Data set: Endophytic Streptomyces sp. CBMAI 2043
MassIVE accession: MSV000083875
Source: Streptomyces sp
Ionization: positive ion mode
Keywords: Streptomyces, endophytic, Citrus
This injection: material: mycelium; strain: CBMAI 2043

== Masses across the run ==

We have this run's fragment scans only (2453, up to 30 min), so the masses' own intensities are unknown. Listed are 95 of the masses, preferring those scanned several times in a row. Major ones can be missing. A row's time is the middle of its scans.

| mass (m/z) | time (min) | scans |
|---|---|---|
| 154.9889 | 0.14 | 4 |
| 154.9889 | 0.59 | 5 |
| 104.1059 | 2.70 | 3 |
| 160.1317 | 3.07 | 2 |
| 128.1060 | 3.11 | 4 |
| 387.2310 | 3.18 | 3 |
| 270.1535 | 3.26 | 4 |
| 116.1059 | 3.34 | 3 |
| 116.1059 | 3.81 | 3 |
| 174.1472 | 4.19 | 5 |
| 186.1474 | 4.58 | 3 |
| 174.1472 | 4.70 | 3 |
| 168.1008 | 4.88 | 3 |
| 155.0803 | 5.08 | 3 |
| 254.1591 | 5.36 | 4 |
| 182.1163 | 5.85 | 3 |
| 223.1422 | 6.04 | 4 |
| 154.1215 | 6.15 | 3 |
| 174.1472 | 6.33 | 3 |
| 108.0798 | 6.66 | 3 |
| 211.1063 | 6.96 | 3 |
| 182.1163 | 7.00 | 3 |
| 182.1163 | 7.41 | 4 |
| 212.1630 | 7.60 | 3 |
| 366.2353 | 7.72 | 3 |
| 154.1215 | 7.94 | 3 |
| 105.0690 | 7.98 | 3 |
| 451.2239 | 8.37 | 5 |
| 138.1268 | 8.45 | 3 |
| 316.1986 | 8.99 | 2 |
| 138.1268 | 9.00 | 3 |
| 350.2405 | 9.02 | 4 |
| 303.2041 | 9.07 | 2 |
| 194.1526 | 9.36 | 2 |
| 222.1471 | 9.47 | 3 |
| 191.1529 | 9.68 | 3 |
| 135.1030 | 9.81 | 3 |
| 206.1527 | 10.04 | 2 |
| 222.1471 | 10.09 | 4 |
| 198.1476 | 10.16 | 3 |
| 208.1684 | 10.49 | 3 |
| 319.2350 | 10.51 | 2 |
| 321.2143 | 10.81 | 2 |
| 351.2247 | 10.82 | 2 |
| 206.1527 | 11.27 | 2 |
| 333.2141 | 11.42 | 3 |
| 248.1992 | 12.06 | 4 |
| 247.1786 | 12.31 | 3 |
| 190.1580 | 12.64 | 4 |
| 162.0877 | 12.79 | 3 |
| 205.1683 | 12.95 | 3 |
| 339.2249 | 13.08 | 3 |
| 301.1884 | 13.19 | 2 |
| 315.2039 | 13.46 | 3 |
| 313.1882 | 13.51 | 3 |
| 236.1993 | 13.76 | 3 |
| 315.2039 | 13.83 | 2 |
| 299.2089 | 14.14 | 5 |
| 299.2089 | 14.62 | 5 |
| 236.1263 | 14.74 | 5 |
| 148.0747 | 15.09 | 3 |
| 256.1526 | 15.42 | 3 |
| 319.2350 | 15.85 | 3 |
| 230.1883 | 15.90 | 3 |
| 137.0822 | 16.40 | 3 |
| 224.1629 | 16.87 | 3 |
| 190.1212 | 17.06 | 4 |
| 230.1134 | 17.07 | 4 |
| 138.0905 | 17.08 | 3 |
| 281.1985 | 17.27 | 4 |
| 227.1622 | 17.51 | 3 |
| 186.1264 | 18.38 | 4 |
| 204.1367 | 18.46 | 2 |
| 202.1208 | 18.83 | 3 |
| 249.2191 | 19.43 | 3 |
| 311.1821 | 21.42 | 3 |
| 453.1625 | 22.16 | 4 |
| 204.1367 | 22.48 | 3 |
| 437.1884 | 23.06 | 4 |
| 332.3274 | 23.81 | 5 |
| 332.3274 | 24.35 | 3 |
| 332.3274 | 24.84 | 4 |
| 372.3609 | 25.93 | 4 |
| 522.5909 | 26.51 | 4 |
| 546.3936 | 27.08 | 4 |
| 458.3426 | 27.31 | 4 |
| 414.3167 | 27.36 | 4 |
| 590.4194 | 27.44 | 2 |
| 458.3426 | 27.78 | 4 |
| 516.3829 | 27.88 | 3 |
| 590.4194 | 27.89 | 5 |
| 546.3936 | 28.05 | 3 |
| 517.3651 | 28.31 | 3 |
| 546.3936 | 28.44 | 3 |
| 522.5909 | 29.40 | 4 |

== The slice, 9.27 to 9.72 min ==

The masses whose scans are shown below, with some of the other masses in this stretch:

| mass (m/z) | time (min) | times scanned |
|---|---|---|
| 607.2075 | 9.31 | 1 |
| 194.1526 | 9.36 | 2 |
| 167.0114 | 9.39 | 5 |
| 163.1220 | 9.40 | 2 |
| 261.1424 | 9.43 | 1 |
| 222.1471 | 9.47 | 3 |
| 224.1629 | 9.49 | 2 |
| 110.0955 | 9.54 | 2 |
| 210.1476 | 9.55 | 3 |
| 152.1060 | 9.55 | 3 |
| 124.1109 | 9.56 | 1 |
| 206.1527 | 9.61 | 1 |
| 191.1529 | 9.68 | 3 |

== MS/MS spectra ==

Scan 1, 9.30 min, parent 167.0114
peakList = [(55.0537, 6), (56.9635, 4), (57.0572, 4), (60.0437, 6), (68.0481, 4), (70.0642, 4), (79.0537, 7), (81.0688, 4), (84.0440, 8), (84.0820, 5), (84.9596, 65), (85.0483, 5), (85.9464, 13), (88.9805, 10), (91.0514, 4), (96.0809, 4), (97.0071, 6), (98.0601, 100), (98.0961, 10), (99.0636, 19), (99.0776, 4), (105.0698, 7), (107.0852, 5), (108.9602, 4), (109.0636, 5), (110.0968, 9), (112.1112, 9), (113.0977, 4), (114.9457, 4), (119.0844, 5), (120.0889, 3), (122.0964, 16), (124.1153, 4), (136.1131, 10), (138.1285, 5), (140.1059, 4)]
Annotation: Reads as inorganic or metal-containing ion. A better scan would help confirm this.

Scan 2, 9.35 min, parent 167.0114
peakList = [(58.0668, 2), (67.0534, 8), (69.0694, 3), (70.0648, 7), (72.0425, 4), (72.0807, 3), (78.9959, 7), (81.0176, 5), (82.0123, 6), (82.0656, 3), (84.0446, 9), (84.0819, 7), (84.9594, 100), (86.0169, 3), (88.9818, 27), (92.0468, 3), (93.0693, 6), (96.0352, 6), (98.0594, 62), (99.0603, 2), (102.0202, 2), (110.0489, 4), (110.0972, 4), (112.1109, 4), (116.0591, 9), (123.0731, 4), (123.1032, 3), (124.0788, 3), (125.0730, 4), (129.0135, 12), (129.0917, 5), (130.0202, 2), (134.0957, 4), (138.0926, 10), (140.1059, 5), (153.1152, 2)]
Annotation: Reads as inorganic or metal-containing ion. A better scan would help confirm this.

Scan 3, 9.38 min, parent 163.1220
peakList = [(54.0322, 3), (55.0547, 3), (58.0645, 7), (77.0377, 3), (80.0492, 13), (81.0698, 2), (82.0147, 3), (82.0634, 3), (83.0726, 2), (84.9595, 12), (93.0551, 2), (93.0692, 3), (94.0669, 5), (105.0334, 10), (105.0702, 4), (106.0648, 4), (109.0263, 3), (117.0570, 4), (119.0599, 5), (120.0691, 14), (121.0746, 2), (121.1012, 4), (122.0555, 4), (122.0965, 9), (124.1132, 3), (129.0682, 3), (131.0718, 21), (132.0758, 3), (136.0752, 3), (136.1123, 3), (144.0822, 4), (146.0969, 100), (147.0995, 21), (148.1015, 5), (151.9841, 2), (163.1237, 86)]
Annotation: Ion C10H15N2+, likely [M+H]+ of C10H14N2; structure open.
Assigned peaks: 58.0645 C3H8N+; 80.0492 C5H6N+ loss of C5H9N; 119.0599 C7H7N2+ loss of C3H8; 120.0691 C7H8N2+•; 122.0965 C8H12N+ loss of C2H3N; 146.0969 C10H12N+ loss of NH3; 163.1237 precursor

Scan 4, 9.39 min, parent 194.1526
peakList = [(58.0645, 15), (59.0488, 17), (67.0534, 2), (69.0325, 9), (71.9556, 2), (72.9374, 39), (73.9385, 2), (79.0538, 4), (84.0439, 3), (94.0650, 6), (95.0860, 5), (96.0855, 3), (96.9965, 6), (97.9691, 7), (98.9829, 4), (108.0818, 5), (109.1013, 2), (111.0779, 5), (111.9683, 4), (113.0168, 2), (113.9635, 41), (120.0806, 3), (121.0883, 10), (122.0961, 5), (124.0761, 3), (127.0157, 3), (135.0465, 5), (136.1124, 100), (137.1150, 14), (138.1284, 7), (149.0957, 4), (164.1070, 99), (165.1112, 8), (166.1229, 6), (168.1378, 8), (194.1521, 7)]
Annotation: Ion formula C12H20NO+; adduct and structure open.
Assigned peaks: 58.0645 C3H8N+; 59.0488 C3H7O+; 94.0650 C6H8N+; 95.0860 C7H11+ loss of C5H9NO; 122.0961 C8H12N+ loss of C4H8O; 136.1124 C9H14N+ loss of C3H6O; 138.1284 C9H16N+ loss of C3H4O; 164.1070 C10H14NO+ loss of C2H6; 166.1229 C10H16NO+ loss of C2H4; 168.1378 C10H18NO+ loss of C2H2; 194.1521 precursor

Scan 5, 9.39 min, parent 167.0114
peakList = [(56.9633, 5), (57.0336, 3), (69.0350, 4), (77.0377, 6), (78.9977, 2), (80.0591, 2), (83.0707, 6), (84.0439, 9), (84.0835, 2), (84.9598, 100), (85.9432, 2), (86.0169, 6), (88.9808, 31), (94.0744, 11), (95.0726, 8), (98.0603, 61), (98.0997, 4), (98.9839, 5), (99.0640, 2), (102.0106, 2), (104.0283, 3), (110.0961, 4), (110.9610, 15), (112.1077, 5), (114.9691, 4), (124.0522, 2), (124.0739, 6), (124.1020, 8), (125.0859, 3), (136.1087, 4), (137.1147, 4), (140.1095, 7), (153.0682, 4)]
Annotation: Reads as inorganic or metal-containing ion. A better scan would help confirm this.

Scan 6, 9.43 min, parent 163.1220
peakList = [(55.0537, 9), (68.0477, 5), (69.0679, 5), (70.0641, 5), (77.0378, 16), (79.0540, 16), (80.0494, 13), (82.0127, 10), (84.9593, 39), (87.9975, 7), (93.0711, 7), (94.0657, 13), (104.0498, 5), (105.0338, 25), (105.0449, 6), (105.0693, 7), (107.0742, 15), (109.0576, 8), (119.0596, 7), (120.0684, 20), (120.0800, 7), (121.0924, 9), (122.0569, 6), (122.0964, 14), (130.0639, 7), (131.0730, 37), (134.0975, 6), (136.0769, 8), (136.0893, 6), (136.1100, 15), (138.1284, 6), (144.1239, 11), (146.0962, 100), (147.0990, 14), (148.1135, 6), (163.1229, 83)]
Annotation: Ion C10H15N2+, likely [M+H]+ of C10H14N2; structure open.
Assigned peaks: 55.0537 C4H7+; 77.0378 C6H5+ loss of C4H10N2; 79.0540 C6H7+ loss of C4H8N2; 80.0494 C5H6N+ loss of C5H9N; 94.0657 C6H8N+ loss of C4H7N; 104.0498 C7H6N+ loss of C3H9N; 105.0449 C6H5N2+ loss of C4H10; 105.0693 C8H9+ loss of C2H6N2; 119.0596 C7H7N2+ loss of C3H8; 120.0684 C7H8N2+•; 120.0800 C8H10N+ loss of C2H5N; 122.0964 C8H12N+ loss of C2H3N; 131.0730 C9H9N+•; 146.0962 C10H12N+ loss of NH3; 163.1229 precursor

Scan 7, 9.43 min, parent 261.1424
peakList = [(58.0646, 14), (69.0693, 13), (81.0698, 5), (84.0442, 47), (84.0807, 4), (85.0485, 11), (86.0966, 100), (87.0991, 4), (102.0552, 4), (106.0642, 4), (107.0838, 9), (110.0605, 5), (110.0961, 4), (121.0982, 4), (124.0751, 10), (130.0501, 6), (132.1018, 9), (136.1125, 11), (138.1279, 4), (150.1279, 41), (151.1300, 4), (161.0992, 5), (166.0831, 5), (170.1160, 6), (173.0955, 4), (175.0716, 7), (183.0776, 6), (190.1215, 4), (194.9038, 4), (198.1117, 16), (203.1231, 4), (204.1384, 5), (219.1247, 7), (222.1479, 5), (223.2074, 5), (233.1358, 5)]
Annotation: Ion C11H21N2O5+, likely [M+H]+ of C11H20N2O5; structure open.
Assigned peaks: 58.0646 C3H8N+; 69.0693 C5H9+; 81.0698 C6H9+; 84.0442 C4H6NO+; 84.0807 C5H10N+; 86.0966 C5H12N+; 102.0552 C4H8NO2+; 110.0605 C6H8NO+; 124.0751 C7H10NO+; 130.0501 C5H8NO3+; 132.1018 C6H14NO2+; 136.1125 C9H14N+; 138.1279 C9H16N+; 150.1279 C10H16N+; 175.0716 C6H11N2O4+ loss of C5H10O; 198.1117 C10H16NO3+ loss of CH5NO2
Ranked candidates for C11H20N2O5 [M+H]+: 8% gamma-Glu-Ile, CCC(C)C(NC(=O)CCC(N)C(=O)O)C(=O)O; 7% gamma-Glutamylleucine, CC(C)CC(NC(=O)CCC(N)C(=O)O)C(=O)O; 85% something else

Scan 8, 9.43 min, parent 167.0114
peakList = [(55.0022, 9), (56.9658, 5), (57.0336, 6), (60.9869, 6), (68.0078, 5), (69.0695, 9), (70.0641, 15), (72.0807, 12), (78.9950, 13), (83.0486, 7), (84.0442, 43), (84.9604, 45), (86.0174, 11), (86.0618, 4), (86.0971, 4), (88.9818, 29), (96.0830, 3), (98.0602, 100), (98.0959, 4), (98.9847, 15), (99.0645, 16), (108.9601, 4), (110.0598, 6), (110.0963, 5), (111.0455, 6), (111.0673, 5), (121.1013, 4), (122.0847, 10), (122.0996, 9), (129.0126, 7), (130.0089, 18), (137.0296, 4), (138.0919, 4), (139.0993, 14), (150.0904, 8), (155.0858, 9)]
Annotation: Reads as inorganic or metal-containing ion. A better scan would help confirm this.

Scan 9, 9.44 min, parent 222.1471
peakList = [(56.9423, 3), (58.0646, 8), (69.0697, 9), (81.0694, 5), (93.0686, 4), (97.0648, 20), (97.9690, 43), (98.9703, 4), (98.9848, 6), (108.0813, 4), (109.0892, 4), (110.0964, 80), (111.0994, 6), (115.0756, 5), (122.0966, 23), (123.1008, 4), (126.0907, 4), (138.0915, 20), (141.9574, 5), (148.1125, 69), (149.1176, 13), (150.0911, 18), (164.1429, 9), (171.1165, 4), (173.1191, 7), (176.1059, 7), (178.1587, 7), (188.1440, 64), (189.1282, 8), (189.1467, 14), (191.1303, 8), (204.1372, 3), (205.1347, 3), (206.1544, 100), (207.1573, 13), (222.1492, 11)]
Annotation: Ion formula C13H20NO2+; adduct and structure open.

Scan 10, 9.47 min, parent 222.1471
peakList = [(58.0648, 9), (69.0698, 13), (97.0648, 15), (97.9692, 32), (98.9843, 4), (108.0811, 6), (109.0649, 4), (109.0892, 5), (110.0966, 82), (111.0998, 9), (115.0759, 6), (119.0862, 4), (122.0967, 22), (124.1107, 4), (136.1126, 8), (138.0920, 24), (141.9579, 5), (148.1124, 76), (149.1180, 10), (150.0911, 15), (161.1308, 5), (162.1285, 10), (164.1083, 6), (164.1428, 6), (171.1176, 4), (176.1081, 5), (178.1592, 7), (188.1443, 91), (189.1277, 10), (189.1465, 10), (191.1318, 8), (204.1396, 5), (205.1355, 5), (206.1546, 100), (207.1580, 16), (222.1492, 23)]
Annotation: Ion formula C13H20NO2+; adduct and structure open.

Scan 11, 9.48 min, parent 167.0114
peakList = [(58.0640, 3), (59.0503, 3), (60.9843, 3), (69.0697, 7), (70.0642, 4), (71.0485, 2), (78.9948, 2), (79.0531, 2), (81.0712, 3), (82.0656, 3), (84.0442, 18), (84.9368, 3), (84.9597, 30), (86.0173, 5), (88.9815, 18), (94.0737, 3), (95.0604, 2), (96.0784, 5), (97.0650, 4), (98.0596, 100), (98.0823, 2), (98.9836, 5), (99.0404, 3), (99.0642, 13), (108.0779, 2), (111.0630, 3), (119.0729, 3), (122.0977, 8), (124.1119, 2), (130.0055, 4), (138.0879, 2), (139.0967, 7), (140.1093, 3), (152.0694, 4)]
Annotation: Reads as inorganic or metal-containing ion. A better scan would help confirm this.

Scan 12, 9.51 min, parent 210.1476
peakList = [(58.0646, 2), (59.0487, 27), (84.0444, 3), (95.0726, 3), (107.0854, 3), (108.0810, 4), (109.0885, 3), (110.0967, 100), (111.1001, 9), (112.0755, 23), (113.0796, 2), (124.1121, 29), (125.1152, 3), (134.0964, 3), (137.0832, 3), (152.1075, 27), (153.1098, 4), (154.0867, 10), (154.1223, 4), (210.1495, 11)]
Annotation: Best ion formula, uncertain: C12H20NO2+. This spectrum alone may not be enough to confirm it.
Assigned peaks: 59.0487 C3H7O+; 108.0810 C7H10N+; 110.0967 C7H12N+; 112.0755 C6H10NO+ loss of C6H10O; 124.1121 C8H14N+ loss of C4H6O2; 152.1075 C9H14NO+ loss of C3H6O; 154.0867 C8H12NO2+ loss of C4H8; 154.1223 C9H16NO+ loss of C3H4O; 210.1495 precursor

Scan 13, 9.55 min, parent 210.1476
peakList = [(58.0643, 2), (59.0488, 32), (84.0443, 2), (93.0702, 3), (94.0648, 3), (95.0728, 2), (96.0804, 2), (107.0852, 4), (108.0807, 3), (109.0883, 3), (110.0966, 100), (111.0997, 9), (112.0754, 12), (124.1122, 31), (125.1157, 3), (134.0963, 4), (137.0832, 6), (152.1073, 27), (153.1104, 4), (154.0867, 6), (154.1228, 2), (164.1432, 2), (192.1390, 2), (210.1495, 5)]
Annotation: Ion formula C12H20NO2+; adduct and structure open.
Assigned peaks: 59.0488 C3H7O+; 107.0852 C8H11+; 110.0966 C7H12N+; 112.0754 C6H10NO+ loss of C6H10O; 124.1122 C8H14N+ loss of C4H6O2; 134.0963 C9H12N+ loss of C3H8O2; 152.1073 C9H14NO+ loss of C3H6O; 154.0867 C8H12NO2+ loss of C4H8; 210.1495 precursor

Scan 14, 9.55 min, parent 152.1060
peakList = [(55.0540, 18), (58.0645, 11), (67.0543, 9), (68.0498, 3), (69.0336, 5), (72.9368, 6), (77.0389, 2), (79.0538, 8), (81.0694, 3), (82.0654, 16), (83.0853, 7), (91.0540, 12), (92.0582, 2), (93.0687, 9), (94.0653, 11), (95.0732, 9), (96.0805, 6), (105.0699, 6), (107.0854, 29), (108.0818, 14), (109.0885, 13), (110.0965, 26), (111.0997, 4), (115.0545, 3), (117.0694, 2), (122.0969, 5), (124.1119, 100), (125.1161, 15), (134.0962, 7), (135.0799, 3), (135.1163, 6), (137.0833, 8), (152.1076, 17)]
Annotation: Ion formula C9H14NO+; adduct and structure open.
Assigned peaks: 55.0540 C4H7+ loss of C5H7NO; 58.0645 C3H8N+ loss of C6H6O; 67.0543 C5H7+ loss of C4H7NO; 69.0336 C4H5O+ loss of C5H9N; 79.0538 C6H7+ loss of C3H7NO; 82.0654 C5H8N+ loss of C4H6O; 83.0853 C6H11+ loss of C3H3NO; 91.0540 C7H7+ loss of C2H7NO; 94.0653 C6H8N+ loss of C3H6O; 96.0805 C6H10N+ loss of C3H4O; 105.0699 C8H9+ loss of CH5NO; 107.0854 C8H11+ loss of CH3NO; 108.0818 C7H10N+ loss of C2H4O; 110.0965 C7H12N+ loss of C2H2O; 122.0969 C8H12N+ loss of CH2O; 124.1119 C8H14N+ loss of CO; 134.0962 C9H12N+ loss of H2O; 152.1076 precursor

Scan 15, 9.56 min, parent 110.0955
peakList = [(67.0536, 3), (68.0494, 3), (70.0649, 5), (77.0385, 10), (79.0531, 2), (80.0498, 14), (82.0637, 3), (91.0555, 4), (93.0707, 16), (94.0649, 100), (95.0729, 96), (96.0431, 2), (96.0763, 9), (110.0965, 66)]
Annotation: Ion formula C7H12N+; adduct and structure open.
Assigned peaks: 70.0649 C4H8N+ loss of C3H4; 80.0498 C5H6N+ loss of C2H6; 93.0707 C7H9+ loss of NH3; 94.0649 C6H8N+ loss of CH4; 110.0965 precursor

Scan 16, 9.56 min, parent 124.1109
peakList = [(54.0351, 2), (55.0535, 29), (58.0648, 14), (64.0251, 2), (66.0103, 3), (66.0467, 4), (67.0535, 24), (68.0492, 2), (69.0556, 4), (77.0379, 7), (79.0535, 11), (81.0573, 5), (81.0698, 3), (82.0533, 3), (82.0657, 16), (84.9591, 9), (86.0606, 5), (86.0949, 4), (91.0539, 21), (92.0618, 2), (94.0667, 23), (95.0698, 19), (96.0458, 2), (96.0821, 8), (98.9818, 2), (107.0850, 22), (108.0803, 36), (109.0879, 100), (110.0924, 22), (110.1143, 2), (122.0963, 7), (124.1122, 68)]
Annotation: Ion C8H14N+, likely [M+H]+ of C8H13N; structure open.
Assigned peaks: 55.0535 C4H7+ loss of C4H7N; 58.0648 C3H8N+ loss of C5H6; 67.0535 C5H7+ loss of C3H7N; 79.0535 C6H7+ loss of C2H7N; 82.0657 C5H8N+ loss of C3H6; 107.0850 C8H11+ loss of NH3; 108.0803 C7H10N+ loss of CH4; 124.1122 precursor
Ranked candidates for C8H13N [M+H]+: 12% 2,4,6-trimethyl-3,4-dihydropyridine, CC1=CC(C)CC(C)=N1; 12% 2,5,6-trimethyl-3,4-dihydropyridine, CC1=NC(C)=C(C)CC1; 7% 2,2,3-trimethyl-5-methylidene-1H-pyrrole, C=C1C=C(C)C(C)(C)N1; 69% something else

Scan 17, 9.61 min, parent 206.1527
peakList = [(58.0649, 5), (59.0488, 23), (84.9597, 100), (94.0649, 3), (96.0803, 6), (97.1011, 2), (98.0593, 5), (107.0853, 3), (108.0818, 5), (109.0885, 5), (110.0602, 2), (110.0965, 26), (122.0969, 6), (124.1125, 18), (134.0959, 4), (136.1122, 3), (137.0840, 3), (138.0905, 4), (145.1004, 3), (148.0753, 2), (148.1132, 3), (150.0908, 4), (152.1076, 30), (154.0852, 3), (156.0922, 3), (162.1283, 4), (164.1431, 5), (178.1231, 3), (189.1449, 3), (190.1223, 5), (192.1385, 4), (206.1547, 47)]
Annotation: Ion C13H20NO+, likely [M+H]+ of C13H19NO; structure open.

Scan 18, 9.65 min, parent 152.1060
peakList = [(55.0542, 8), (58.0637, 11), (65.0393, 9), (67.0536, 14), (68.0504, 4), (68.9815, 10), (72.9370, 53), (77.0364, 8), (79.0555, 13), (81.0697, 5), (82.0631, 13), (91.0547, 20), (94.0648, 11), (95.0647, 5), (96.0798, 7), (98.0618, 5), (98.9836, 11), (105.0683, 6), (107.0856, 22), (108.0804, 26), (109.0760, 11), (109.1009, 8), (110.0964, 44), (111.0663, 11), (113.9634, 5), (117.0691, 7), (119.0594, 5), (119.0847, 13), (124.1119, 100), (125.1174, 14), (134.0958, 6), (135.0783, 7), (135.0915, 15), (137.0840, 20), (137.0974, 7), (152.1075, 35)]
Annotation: Ion C9H14NO+, likely [M+H]+ of C9H13NO; structure open.
Assigned peaks: 55.0542 C4H7+ loss of C5H7NO; 65.0393 C5H5+ loss of C4H9NO; 67.0536 C5H7+ loss of C4H7NO; 68.0504 C4H6N+ loss of C5H8O; 81.0697 C6H9+ loss of C3H5NO; 91.0547 C7H7+ loss of C2H7NO; 94.0648 C6H8N+ loss of C3H6O; 107.0856 C8H11+ loss of CH3NO; 108.0804 C7H10N+ loss of C2H4O; 109.1009 C8H13+ loss of HNCO; 110.0964 C7H12N+ loss of C2H2O; 117.0691 C9H9+ loss of H2O + NH3; 124.1119 C8H14N+ loss of CO; 134.0958 C9H12N+ loss of H2O; 137.0840 C8H11NO+•; 152.1075 precursor

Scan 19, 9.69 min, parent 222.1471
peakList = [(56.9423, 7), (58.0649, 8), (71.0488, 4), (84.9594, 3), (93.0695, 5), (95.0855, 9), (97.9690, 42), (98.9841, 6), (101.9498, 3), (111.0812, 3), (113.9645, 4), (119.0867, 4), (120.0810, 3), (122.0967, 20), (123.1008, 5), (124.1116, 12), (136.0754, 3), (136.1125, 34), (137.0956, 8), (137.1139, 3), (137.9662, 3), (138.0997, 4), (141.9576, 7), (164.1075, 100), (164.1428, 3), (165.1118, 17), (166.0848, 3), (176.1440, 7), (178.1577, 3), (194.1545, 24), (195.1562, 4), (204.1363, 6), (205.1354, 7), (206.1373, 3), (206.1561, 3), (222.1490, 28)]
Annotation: Ion formula C13H20NO2+; adduct and structure open.
Assigned peaks: 58.0649 C3H8N+; 93.0695 C7H9+; 95.0855 C7H11+; 122.0967 C8H12N+; 124.1116 C8H14N+ loss of C5H6O2; 136.1125 C9H14N+ loss of C4H6O2; 137.0956 C9H13O+ loss of C4H7NO; 164.1075 C10H14NO+ loss of C3H6O; 176.1440 C12H18N+ loss of CH2O2; 194.1545 C12H20NO+ loss of CO; 222.1490 precursor

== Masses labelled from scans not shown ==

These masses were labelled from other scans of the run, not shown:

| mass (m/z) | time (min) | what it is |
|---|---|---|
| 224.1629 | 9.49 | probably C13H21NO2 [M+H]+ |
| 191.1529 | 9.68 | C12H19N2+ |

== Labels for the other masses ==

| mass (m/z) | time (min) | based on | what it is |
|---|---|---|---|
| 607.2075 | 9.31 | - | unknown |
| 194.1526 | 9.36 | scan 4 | C12H20NO+ |
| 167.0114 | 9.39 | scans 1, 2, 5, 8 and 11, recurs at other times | probably an inorganic or metal-containing ion (perhaps background, or a peak's tail) |
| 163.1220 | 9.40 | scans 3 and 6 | probably C10H14N2 [M+H]+ |
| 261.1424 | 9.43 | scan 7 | probably C11H20N2O5 [M+H]+ |
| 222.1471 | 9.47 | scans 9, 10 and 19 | probably C13H20NO2+ |
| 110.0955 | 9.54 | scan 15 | C7H12N+ |
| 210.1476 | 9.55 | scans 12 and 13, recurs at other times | tentatively C12H20NO2+ (perhaps background, or a peak's tail) |
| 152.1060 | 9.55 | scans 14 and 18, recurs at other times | probably C9H13NO [M+H]+ (perhaps background, or a peak's tail) |
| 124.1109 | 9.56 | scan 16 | probably C8H13N [M+H]+ |
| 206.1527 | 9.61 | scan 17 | probably C13H19NO [M+H]+ |